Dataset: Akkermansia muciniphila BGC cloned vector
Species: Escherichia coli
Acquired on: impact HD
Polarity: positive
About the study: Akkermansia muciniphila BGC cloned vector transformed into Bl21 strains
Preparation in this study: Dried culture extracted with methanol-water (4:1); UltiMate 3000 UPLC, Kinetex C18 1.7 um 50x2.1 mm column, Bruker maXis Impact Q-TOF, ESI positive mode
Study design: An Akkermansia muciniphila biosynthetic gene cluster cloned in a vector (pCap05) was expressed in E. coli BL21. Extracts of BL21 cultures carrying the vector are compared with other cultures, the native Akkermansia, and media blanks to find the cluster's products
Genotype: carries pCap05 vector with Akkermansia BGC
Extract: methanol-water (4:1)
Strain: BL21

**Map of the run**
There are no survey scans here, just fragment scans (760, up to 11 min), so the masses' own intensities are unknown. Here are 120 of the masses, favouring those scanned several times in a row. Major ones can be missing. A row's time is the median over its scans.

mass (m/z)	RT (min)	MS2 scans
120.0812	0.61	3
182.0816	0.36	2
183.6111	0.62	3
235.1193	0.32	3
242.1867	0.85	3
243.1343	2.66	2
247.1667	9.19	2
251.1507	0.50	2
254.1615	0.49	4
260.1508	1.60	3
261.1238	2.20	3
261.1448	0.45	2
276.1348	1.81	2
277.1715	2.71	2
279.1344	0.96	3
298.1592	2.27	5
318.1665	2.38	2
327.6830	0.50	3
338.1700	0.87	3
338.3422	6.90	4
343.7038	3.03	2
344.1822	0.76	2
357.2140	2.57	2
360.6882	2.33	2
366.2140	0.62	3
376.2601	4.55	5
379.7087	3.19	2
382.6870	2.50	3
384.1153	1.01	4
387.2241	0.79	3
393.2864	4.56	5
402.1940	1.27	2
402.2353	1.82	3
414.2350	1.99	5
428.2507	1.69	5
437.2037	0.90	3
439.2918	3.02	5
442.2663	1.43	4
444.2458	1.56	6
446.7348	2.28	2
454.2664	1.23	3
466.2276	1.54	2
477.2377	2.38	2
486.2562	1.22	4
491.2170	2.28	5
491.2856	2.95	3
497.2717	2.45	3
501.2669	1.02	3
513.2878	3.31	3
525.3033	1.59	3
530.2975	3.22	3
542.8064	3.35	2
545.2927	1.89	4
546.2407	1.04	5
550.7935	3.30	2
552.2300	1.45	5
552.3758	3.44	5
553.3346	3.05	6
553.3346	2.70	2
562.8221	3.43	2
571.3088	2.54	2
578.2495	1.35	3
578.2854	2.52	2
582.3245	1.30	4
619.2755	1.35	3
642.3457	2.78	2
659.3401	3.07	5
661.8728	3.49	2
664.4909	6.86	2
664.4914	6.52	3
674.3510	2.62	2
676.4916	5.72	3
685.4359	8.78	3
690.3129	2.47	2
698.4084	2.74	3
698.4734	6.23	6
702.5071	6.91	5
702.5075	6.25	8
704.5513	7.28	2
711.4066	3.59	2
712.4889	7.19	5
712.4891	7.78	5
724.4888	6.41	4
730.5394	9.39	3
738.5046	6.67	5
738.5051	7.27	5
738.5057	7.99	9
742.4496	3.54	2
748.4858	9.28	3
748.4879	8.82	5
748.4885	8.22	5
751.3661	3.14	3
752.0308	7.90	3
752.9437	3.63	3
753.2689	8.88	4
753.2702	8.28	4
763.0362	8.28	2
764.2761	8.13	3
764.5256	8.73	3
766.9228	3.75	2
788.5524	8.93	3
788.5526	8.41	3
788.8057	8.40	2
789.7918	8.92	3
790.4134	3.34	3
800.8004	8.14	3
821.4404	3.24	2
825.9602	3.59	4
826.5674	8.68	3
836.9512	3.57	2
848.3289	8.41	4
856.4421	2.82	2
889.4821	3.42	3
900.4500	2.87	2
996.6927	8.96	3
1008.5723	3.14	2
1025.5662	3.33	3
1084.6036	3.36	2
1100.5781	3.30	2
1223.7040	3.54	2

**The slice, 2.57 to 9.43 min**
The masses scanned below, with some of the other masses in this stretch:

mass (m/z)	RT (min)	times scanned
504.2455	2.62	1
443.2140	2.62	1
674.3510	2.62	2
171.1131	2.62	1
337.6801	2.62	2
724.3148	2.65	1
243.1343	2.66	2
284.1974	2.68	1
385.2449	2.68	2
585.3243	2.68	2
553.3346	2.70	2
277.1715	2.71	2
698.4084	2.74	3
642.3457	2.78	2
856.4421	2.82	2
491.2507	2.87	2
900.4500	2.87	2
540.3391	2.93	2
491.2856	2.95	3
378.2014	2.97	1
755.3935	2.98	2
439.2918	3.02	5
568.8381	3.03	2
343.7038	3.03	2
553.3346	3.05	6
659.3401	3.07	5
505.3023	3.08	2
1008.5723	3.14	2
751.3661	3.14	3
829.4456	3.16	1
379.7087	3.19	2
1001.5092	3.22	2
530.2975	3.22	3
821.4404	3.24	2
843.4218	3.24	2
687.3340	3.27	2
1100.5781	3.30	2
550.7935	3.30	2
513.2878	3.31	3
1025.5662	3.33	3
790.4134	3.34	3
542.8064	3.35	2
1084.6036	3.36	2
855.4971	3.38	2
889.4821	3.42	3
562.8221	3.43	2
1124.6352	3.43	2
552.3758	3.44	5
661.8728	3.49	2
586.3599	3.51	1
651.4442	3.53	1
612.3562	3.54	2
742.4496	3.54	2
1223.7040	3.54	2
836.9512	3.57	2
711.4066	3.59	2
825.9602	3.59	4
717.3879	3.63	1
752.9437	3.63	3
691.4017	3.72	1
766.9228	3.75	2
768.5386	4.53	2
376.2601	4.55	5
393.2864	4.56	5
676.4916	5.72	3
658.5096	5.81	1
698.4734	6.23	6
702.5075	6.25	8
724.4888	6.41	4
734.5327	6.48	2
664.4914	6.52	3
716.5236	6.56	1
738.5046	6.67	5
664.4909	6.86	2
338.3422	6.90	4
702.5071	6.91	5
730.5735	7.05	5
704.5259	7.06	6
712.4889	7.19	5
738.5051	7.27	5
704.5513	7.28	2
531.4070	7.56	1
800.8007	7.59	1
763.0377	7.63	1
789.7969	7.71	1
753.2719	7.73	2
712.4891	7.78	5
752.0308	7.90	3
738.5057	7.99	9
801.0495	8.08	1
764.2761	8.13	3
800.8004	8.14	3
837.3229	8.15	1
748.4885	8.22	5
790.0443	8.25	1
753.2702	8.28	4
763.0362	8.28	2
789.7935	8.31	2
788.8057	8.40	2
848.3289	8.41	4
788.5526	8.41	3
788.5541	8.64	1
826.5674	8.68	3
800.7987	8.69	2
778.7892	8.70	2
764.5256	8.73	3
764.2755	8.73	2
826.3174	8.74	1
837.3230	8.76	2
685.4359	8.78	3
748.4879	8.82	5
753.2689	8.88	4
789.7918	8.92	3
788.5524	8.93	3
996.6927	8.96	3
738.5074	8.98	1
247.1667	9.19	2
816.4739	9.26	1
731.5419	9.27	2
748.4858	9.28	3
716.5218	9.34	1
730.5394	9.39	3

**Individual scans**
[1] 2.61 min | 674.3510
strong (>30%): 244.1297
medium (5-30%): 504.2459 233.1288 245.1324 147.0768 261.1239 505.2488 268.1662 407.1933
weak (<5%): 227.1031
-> Tentatively CC(N)C(=O)NC(C(=O)N1CCCC1C(=O)NC(Cc1ccc(O)cc1)C(=O)N1CCCC1C(=O)NC(CCC(N)=O)C(=O)O)C(C)C or a related isomer (C32H47N7O9, [M+H]+). (p = 0.51).
Peak assignments:
504.2459 C24H34N5O7+
407.1933 C19H27N4O6+
268.1662 C13H22N3O3+
261.1239 C14H17N2O3+
244.1297 C10H18N3O4+
233.1288 C13H17N2O2+
147.0768 C5H11N2O3+

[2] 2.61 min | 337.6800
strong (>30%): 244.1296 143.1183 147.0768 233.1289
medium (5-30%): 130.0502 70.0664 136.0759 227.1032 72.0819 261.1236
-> Low-mass fragments fit 136.0759 C8H10NO+, 130.0502 C5H8NO3+. Often a marker: 136.0759 (tyrosine immonium); isomers are possible.

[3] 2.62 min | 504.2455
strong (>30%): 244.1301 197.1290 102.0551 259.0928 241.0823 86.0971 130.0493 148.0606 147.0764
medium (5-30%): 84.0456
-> Low-mass fragments fit 147.0764 C5H11N2O3+, 102.0551 C4H8NO2+, 86.0971 C5H12N+. Often a marker: 86.0971 (leucine or isoleucine immonium); isomers are possible.

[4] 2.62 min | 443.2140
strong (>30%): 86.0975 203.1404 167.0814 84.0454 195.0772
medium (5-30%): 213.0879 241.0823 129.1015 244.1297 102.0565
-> Ion formula probably C19H31N4O8+. A better scan would help confirm this. (p = 0.81).
Peak assignments:
244.1297 C10H18N3O4+
241.0823 C10H13N2O5+
213.0879 C9H13N2O4+
203.1404 C9H19N2O3+
195.0772 C9H11N2O3+
167.0814 C8H11N2O2+
86.0975 C5H12N+
84.0454 C4H6NO+

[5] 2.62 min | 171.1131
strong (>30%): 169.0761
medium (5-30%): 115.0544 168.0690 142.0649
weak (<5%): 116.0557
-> Ion formula probably C8H15N2O2+. Some main peaks are unassigned, so the spectrum may be mixed.

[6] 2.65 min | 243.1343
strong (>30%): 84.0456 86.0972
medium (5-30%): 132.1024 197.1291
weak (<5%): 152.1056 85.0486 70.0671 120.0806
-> Composition C11H19N2O4+; not identified further. A better scan would help confirm this. (p = 0.98).
Peak assignments:
197.1291 C10H17N2O2+
132.1024 C6H14NO2+
86.0972 C5H12N+
84.0456 C4H6NO+

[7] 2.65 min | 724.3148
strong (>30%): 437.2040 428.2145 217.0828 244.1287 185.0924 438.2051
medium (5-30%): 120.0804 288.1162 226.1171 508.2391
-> C31H46N7O13+; most likely C31H45N7O13 as [M+H]+. No structure assigned. (p = 0.85). Class: Polypeptides.
Peak assignments:
288.1162 C6H18N5O8+
244.1287 C8H16N6O3+•
217.0828 C8H13N2O5+
185.0924 C8H13N2O3+
120.0804 C8H10N+
Structure candidates for C31H45N7O13 [M+H]+, most likely first:
CC(NC(=O)C(CCC(=O)O)NC(=O)C(N)CO)C(=O)N1CCCC1C(=O)NC(CO)C(=O)NC(Cc1ccccc1)C(=O)NC(CO)C(=O)O (in silico) (16%)
CC(NC(=O)C(CO)NC(=O)C(N)CCC(=O)O)C(=O)N1CCCC1C(=O)NC(CO)C(=O)NC(Cc1ccccc1)C(=O)NC(CO)C(=O)O (in silico) (4%)
not listed (80%)

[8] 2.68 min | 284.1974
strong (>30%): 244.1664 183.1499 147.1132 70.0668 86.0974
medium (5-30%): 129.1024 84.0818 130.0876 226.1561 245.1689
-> C14H26N3O3+; most likely C14H25N3O3 as [M+H]+. No structure assigned. (p = 0.85). Class: Carboxylic acids and derivatives.
Peak assignments:
244.1664 C11H22N3O3+
226.1561 C11H20N3O2+
183.1499 C10H19N2O+
147.1132 C6H15N2O2+
130.0876 C6H12NO2+
129.1024 C6H13N2O+
86.0974 C5H12N+
84.0818 C5H10N+

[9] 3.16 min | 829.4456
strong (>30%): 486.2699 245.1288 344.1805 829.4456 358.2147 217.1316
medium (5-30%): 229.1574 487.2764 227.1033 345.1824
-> C40H61N8O11+; most likely C40H60N8O11 as [M+H]+. No structure assigned. (p = 0.93). Class: Polypeptides.
Peak assignments:
829.4456 C40H61N8O11+ precursor
245.1288 C14H17N2O2+
229.1574 C14H19N3+•
227.1033 C10H15N2O4+

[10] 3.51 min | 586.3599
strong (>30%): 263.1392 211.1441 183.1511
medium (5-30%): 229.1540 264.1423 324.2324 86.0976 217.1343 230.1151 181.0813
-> C31H48N5O6+; most likely C31H47N5O6 as [M+H]+. No structure assigned. (p = 0.97).
Peak assignments:
324.2324 C22H30NO+
263.1392 C14H19N2O3+
230.1151 C9H16N3O4+
217.1343 C13H17N2O+
211.1441 C11H19N2O2+
86.0976 C5H12N+
Structure candidates for C31H47N5O6 [M+H]+, most likely first:
CC(C)CC(N)C(=O)N1CCCC1C(=O)NC(CC(C)C)C(=O)N1CCCC1C(=O)NC(Cc1ccccc1)C(=O)O (27%)
CCC(C)C(NC(=O)C1CCCN1C(=O)C(N)CC(C)C)C(=O)N1CCCC1C(=O)NC(Cc1ccccc1)C(=O)O (in silico) (6%)
CCC(C)C(N)C(=O)N1CCCC1C(=O)NC(CC(C)C)C(=O)N1CCCC1C(=O)NC(Cc1ccccc1)C(=O)O (in silico) (3%)
not listed (64%)

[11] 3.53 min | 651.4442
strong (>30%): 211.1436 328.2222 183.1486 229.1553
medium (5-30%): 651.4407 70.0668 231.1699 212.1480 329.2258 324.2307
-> C33H59N6O7+; most likely C33H58N6O7 as [M+H]+. No structure assigned. (p = 0.96).
Peak assignments:
651.4407 C33H59N6O7+ precursor
328.2222 C14H28N6O3+•
324.2307 C19H32O4+•
229.1553 C11H21N2O3+
211.1436 C9H17N5O+•

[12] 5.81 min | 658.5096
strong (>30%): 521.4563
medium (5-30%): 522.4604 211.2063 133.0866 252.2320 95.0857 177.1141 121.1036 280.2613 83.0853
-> Ion formula probably C33H72NO11+. A better scan would help confirm this. Some main peaks are unassigned, so the spectrum may be mixed.

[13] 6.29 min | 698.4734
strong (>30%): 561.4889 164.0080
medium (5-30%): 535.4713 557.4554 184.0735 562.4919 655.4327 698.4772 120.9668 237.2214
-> Composition C36H70NNaO8P+; not identified further. (p = 0.97). Class: Glycerophospholipids.
Peak assignments:
698.4772 C36H70NNaO8P+ precursor
655.4327 C34H65NaO8P+
557.4554 C34H62NaO4+
535.4713 C32H64NaO4+
237.2214 C16H29O+
164.0080 C2H8NNaO4P+

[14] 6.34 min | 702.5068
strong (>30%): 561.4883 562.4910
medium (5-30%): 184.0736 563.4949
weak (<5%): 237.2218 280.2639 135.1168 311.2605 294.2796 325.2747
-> Composition C38H73NO8P+; not identified further. (p = 0.99). Class: Glycerophospholipids.
Peak assignments:
561.4883 C36H65O4+
280.2639 C18H34NO+
237.2218 C16H29O+
184.0736 C5H15NO4P+

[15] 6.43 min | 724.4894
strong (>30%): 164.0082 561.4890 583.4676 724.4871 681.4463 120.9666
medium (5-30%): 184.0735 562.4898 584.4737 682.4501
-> Composition C38H72NNaO8P+; not identified further. (p = 0.98). Class: Glycerophospholipids.
Peak assignments:
724.4871 C38H72NNaO8P+ precursor
561.4890 C36H65O4+
164.0082 C2H8NNaO4P+

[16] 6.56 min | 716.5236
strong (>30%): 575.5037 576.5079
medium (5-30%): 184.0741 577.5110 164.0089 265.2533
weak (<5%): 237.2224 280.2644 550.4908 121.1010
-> Composition C39H75NO8P+; not identified further. (p = 1.00). Class: Glycerophospholipids.
Peak assignments:
575.5037 C37H67O4+
280.2644 C18H34NO+
265.2533 C18H33O+
237.2224 C16H29O+
184.0741 C5H15NO4P+

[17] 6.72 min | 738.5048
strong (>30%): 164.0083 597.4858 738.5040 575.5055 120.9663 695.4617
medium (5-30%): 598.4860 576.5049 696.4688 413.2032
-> C39H74NNaO8P+; most likely C39H74NO8P as [M+Na]+. No structure assigned. (p = 0.91). Class: Glycerophospholipids.
Peak assignments:
738.5040 C39H74NNaO8P+ precursor
598.4860 C38H64NO4+
597.4858 C37H66NaO4+
575.5055 C37H67O4+
164.0083 C2H8NNaO4P+

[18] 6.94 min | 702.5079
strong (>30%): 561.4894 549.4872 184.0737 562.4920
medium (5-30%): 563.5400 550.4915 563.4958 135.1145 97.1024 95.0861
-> Composition C38H73NO8P+; not identified further. (p = 1.00). Class: Glycerophospholipids.
Peak assignments:
563.5400 C37H71O3+
561.4894 C36H65O4+
184.0737 C5H15NO4P+
97.1024 C7H13+
95.0861 C7H11+

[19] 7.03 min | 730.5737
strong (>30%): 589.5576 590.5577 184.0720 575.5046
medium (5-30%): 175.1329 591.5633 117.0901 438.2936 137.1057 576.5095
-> Ion formula probably C41H81NO7P+. (p = 0.85). Class: Glycerophospholipids. A better scan would help confirm this.
Peak assignments:
589.5576 C39H73O3+
575.5046 C37H67O4+
175.1329 C9H19O3+

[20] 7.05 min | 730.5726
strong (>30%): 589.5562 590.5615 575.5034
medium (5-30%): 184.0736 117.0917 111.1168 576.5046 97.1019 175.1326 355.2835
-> Ion formula probably C41H81NO7P+. (p = 0.85). Class: Glycerophospholipids. A better scan would help confirm this.
Peak assignments:
589.5562 C39H73O3+
575.5034 C37H67O4+
184.0736 C5H15NO4P+
175.1326 C9H19O3+
117.0917 C6H13O2+
111.1168 C8H15+
97.1019 C7H13+

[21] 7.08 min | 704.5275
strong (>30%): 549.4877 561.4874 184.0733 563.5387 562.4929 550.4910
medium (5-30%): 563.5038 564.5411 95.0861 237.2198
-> Low-mass fragments fit 95.0861 C7H11+.

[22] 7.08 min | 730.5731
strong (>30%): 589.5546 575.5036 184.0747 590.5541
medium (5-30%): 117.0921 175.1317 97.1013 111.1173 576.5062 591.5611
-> Composition C41H81NO7P+; not identified further. (p = 0.93). Class: Glycerophospholipids. A better scan would help confirm this.
Peak assignments:
590.5541 C38H72NO3+
575.5036 C37H67O4+
184.0747 C5H15NO4P+
117.0921 C6H13O2+
111.1173 C8H15+
97.1013 C7H13+

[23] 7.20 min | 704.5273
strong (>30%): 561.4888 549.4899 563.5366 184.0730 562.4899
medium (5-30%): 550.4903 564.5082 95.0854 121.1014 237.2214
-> Low-mass fragments fit 121.1014 C9H13+, 95.0854 C7H11+.

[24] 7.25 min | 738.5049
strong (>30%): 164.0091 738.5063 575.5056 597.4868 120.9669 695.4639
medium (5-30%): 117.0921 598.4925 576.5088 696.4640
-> C39H74NNaO8P+; most likely C39H74NO8P as [M+Na]+. No structure assigned. (p = 0.90). Class: Glycerophospholipids.
Peak assignments:
738.5063 C39H74NNaO8P+ precursor
695.4639 C37H69NaO8P+
597.4868 C37H66NaO4+
575.5056 C37H67O4+
164.0091 C2H8NNaO4P+
117.0921 C6H13O2+

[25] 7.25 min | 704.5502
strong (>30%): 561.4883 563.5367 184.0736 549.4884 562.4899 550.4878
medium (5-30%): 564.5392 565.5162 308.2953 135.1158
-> Unassigned.

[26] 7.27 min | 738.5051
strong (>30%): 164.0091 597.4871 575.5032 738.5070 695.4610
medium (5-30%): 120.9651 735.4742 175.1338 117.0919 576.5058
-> C39H74NNaO8P+; most likely C39H74NO8P as [M+Na]+. No structure assigned. (p = 0.90). Class: Glycerophospholipids.
Peak assignments:
738.5070 C39H74NNaO8P+ precursor
597.4871 C37H66NaO4+
575.5032 C35H68NaO4+
175.1338 C9H19O3+
164.0091 C2H8NNaO4P+
117.0919 C6H13O2+

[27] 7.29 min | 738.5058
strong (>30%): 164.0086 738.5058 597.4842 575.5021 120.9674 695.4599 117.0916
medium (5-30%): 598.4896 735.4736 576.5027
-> C39H74NNaO8P+; most likely C39H74NO8P as [M+Na]+. No structure assigned. (p = 0.90). Class: Glycerophospholipids.
Peak assignments:
738.5058 C39H74NNaO8P+ precursor
575.5021 C35H68NaO4+
164.0086 C2H8NNaO4P+
117.0916 C6H13O2+

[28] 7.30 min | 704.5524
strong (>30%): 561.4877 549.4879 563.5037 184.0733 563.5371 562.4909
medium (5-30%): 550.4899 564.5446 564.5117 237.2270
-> Unknown.

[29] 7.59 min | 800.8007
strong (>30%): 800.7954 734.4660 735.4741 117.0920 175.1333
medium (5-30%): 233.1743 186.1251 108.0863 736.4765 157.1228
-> Low-mass fragments fit 157.1228 C9H17O2+.

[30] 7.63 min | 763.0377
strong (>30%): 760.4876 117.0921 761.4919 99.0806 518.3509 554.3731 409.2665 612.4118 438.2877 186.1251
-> Low-mass fragments fit 99.0806 C6H11O+.

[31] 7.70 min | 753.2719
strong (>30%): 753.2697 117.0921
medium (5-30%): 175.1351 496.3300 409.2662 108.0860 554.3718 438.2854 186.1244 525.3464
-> No annotation.

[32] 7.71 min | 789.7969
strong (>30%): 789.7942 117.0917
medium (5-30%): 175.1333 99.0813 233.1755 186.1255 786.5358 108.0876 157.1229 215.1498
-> Low-mass fragments fit 157.1229 C9H17O2+, 117.0917 C6H13O2+.

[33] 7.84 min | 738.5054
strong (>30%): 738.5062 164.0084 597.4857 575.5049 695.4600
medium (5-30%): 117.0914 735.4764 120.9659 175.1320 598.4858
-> Probably PE 34:2, C39H74NO8P, as [M+Na]+. (p = 0.75).
Peak assignments:
738.5062 C39H74NNaO8P+ precursor
598.4858 C38H64NO4+
597.4857 C37H66NaO4+
575.5049 C37H67O4+
164.0084 C2H8NNaO4P+
117.0914 C6H13O2+

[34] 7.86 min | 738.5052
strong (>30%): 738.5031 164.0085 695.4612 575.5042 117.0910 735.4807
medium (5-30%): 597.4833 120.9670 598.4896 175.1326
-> Ion formula probably C39H74NNaO8P+. A better scan would help confirm this.

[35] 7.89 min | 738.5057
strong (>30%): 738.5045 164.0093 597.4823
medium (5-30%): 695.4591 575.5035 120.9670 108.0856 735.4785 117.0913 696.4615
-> C39H74NNaO8P+; most likely C39H74NO8P as [M+Na]+. No structure assigned.

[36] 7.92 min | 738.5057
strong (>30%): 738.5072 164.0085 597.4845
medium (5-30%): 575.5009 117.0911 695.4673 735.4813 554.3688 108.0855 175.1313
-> Probably PE 34:2, C39H74NO8P, as [M+Na]+.

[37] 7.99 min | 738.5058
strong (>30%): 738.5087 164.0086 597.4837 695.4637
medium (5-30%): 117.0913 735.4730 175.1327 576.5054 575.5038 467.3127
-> Probably PE 34:2, C39H74NO8P, as [M+Na]+.

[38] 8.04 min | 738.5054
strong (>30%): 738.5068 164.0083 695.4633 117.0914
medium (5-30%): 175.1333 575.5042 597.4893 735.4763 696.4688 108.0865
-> Probably PE 34:2, C39H74NO8P, as [M+Na]+. (p = 0.85).
Peak assignments:
738.5068 C39H74NNaO8P+ precursor
695.4633 C37H69NaO8P+
175.1333 C9H19O3+
164.0083 C2H8NNaO4P+
117.0914 C6H13O2+

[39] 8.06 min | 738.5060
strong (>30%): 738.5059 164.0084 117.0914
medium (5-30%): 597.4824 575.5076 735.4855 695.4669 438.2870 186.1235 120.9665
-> C39H74NNaO8P+; most likely C39H74NO8P as [M+Na]+. No structure assigned.

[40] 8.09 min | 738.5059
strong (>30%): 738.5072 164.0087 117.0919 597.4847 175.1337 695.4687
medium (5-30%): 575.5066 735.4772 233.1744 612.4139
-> Probably PE 34:2, C39H74NO8P, as [M+Na]+. (p = 0.86).
Peak assignments:
738.5072 C39H74NNaO8P+ precursor
575.5066 C37H67O4+
233.1744 C12H25O4+
175.1337 C9H19O3+
164.0087 C2H8NNaO4P+
117.0919 C6H13O2+

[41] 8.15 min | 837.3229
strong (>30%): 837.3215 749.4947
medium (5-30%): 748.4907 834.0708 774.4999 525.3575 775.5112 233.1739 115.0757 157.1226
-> Low-mass fragments fit 157.1226 C9H17O2+, 115.0757 C6H11O2+.

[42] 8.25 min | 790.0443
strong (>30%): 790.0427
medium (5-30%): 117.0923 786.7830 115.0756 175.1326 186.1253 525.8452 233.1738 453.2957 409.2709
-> Low-mass fragments fit 115.0756 C6H11O2+.

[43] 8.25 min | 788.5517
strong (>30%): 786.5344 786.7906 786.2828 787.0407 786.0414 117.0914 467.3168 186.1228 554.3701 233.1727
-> Low-mass fragments fit 117.0914 C6H13O2+.

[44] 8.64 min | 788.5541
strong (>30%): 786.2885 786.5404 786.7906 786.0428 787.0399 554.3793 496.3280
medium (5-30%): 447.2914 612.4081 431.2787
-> No annotation.

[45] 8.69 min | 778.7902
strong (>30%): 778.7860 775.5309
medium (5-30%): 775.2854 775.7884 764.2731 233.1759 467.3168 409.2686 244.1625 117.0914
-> Low-mass fragments fit 117.0914 C6H13O2+.

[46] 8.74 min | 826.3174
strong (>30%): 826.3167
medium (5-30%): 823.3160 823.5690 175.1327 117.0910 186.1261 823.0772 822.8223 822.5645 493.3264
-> Low-mass fragments fit 117.0910 C6H13O2+.

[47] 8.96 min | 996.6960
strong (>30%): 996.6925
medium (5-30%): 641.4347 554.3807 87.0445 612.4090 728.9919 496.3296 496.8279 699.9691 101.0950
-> Low-mass fragments fit 87.0445 C4H7O2+.

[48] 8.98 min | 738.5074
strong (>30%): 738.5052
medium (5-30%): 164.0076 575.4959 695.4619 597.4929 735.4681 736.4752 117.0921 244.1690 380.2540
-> Fragments are those of a phosphatidylethanolamine. Mass fits PE 36:5, C41H72NO8P, as [M+H]+.
Peak assignments:
738.5052 C41H73NO8P+ precursor
117.0921 C6H13O2+

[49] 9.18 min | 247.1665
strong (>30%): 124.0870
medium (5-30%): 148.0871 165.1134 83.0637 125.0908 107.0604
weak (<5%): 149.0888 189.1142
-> Ion formula probably C12H19N6+. (p = 0.74).
Peak assignments:
165.1134 C8H13N4+
148.0871 C8H10N3+
124.0870 C6H10N3+
107.0604 C6H7N2+

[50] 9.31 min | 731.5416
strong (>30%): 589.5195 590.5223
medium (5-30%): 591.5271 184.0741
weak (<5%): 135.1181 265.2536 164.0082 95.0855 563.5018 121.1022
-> Composition C40H77NO8P+; not identified further. (p = 0.94) Class: Glycerophospholipids. The selected precursor is its M+1 isotope peak.

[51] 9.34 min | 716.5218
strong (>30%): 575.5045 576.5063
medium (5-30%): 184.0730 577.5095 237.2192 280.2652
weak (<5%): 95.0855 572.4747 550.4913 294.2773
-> Composition C39H75NO8P+; not identified further. (p = 1.00). Class: Glycerophospholipids.
Peak assignments:
575.5045 C37H67O4+
280.2652 C18H34NO+
184.0730 C5H15NO4P+
95.0855 C7H11+

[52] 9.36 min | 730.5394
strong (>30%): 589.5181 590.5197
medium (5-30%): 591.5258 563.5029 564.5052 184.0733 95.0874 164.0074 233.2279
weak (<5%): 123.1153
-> Composition C40H77NO8P+; not identified further.

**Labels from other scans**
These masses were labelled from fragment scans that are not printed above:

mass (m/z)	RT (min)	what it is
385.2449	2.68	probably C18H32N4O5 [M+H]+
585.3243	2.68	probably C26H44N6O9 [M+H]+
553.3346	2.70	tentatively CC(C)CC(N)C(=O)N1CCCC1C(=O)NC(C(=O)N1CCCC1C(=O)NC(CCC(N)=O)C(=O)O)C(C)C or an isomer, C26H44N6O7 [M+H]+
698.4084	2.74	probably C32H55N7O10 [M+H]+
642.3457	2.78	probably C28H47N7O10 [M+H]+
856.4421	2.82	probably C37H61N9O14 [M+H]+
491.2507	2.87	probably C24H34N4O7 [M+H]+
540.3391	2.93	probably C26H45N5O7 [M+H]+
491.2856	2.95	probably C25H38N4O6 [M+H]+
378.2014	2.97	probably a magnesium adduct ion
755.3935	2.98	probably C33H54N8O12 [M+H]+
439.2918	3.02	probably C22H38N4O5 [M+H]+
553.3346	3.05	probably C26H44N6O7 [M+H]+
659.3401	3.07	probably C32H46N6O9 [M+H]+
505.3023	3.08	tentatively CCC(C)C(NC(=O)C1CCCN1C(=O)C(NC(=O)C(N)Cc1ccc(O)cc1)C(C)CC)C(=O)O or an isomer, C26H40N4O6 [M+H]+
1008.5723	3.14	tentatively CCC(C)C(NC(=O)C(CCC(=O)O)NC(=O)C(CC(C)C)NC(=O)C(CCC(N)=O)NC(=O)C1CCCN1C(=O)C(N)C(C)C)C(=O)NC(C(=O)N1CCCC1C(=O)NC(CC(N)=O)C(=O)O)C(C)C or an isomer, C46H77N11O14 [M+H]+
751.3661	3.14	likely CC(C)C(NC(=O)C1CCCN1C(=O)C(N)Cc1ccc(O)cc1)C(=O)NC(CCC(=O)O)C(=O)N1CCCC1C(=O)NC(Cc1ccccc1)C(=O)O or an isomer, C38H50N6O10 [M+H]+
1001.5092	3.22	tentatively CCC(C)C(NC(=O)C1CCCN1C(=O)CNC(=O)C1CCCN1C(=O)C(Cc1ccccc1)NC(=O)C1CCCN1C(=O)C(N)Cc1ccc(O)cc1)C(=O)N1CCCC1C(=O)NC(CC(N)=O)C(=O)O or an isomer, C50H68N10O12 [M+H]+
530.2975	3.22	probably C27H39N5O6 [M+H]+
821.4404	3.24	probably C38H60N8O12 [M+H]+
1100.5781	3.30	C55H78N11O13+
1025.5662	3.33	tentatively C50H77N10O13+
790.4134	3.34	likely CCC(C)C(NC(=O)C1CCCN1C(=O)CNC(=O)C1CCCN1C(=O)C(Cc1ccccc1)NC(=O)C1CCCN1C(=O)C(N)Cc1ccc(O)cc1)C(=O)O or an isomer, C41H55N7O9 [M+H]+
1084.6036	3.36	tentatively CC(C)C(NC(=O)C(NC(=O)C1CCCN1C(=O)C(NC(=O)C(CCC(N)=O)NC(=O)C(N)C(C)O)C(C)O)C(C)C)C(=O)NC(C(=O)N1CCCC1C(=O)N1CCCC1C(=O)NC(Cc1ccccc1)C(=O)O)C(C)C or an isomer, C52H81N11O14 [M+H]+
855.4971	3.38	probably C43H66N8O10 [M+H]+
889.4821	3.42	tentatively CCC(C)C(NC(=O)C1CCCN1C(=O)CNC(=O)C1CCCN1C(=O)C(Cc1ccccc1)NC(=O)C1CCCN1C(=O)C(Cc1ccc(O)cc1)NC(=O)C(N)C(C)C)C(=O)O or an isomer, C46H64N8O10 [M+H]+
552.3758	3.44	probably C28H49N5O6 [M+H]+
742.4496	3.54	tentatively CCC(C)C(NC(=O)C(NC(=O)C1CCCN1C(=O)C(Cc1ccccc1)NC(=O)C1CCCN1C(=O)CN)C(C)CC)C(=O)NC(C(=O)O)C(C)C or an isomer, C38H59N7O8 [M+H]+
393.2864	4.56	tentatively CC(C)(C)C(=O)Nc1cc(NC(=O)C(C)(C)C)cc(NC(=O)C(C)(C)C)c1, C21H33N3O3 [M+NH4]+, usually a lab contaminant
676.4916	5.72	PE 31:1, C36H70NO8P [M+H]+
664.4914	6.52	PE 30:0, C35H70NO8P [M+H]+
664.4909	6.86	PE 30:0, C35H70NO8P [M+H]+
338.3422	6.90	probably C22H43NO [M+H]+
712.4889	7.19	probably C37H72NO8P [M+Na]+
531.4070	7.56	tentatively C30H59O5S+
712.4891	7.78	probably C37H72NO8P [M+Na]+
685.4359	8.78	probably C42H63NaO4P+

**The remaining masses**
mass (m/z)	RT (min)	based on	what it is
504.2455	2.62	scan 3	unlabelled
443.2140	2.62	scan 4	tentatively C19H31N4O8+
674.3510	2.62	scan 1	tentatively CC(N)C(=O)NC(C(=O)N1CCCC1C(=O)NC(Cc1ccc(O)cc1)C(=O)N1CCCC1C(=O)NC(CCC(N)=O)C(=O)O)C(C)C or an isomer, C32H47N7O9 [M+H]+
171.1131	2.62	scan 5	tentatively C8H15N2O2+ (the spectrum may be mixed)
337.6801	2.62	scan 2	unlabelled
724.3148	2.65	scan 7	probably C31H45N7O13 [M+H]+
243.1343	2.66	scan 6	probably C11H19N2O4+
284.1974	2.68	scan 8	probably C14H25N3O3 [M+H]+
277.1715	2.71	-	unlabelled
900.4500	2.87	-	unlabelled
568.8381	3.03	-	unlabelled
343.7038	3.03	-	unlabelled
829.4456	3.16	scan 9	probably C40H60N8O11 [M+H]+
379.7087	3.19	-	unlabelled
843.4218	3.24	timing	probably [M+Na]+ of the molecule that gives 821.4404 (C38H60N8O12)
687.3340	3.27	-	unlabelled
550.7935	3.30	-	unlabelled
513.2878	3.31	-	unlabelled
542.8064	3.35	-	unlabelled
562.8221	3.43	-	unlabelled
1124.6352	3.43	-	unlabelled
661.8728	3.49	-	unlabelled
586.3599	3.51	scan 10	probably C31H47N5O6 [M+H]+
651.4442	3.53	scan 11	probably C33H58N6O7 [M+H]+
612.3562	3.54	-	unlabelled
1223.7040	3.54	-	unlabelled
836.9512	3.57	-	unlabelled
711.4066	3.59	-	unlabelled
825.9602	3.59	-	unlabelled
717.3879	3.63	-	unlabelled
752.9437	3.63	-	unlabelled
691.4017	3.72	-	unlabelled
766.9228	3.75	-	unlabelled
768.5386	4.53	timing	probably [2M+NH4]+ of the molecule that gives 393.2864 (C21H33N3O3), usually a lab contaminant
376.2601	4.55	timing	probably [M+H]+ of the molecule that gives 393.2864 (C21H33N3O3), usually a lab contaminant
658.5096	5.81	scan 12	tentatively C33H72NO11+ (the spectrum may be mixed)
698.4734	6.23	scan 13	C36H70NNaO8P+
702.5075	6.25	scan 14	C38H73NO8P+
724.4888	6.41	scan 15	C38H72NNaO8P+
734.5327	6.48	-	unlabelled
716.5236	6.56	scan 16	C39H75NO8P+
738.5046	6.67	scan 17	probably C39H74NO8P [M+Na]+
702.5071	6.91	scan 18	C38H73NO8P+
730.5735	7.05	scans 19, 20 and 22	tentatively C41H81NO7P+
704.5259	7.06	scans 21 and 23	unlabelled
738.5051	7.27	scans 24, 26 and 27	probably C39H74NO8P [M+Na]+
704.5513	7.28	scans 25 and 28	unlabelled
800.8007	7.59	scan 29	unlabelled
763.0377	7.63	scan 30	unlabelled
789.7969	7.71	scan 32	unlabelled
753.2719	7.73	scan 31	unlabelled
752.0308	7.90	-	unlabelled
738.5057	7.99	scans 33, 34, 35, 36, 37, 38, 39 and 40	likely PE 34:2, C39H74NO8P [M+Na]+
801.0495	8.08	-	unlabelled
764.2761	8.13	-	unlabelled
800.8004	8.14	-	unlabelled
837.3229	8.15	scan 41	unlabelled
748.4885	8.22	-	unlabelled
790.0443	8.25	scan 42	unlabelled
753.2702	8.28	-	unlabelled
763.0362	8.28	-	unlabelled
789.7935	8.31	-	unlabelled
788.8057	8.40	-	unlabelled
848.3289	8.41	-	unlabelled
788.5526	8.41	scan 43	unlabelled
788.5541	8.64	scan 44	unlabelled
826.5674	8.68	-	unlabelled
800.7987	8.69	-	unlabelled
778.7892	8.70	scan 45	unlabelled
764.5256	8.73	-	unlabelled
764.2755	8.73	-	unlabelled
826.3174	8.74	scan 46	unlabelled
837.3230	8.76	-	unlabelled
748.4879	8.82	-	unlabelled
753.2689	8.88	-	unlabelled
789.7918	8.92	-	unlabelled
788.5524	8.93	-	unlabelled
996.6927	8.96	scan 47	unlabelled
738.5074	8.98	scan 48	PE 36:5, C41H72NO8P [M+H]+
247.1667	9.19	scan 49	tentatively C12H19N6+
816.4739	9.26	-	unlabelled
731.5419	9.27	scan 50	perhaps an isotope peak of C40H77NO8P+
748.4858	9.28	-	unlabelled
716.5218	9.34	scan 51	C39H75NO8P+
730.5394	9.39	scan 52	probably C40H77NO8P+

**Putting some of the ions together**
- At 3.24 min, 2 masses probably come from one molecule, C38H60N8O12: 821.4404 [M+H]+ and 843.4218 [M+Na]+.
- At 4.56 min, 3 masses probably come from one molecule, tentatively CC(C)(C)C(=O)Nc1cc(NC(=O)C(C)(C)C)cc(NC(=O)C(C)(C)C)c1 (C21H33N3O3), usually a lab contaminant: 393.2864 [M+NH4]+, 376.2601 [M+H]+ and 768.5386 [2M+NH4]+.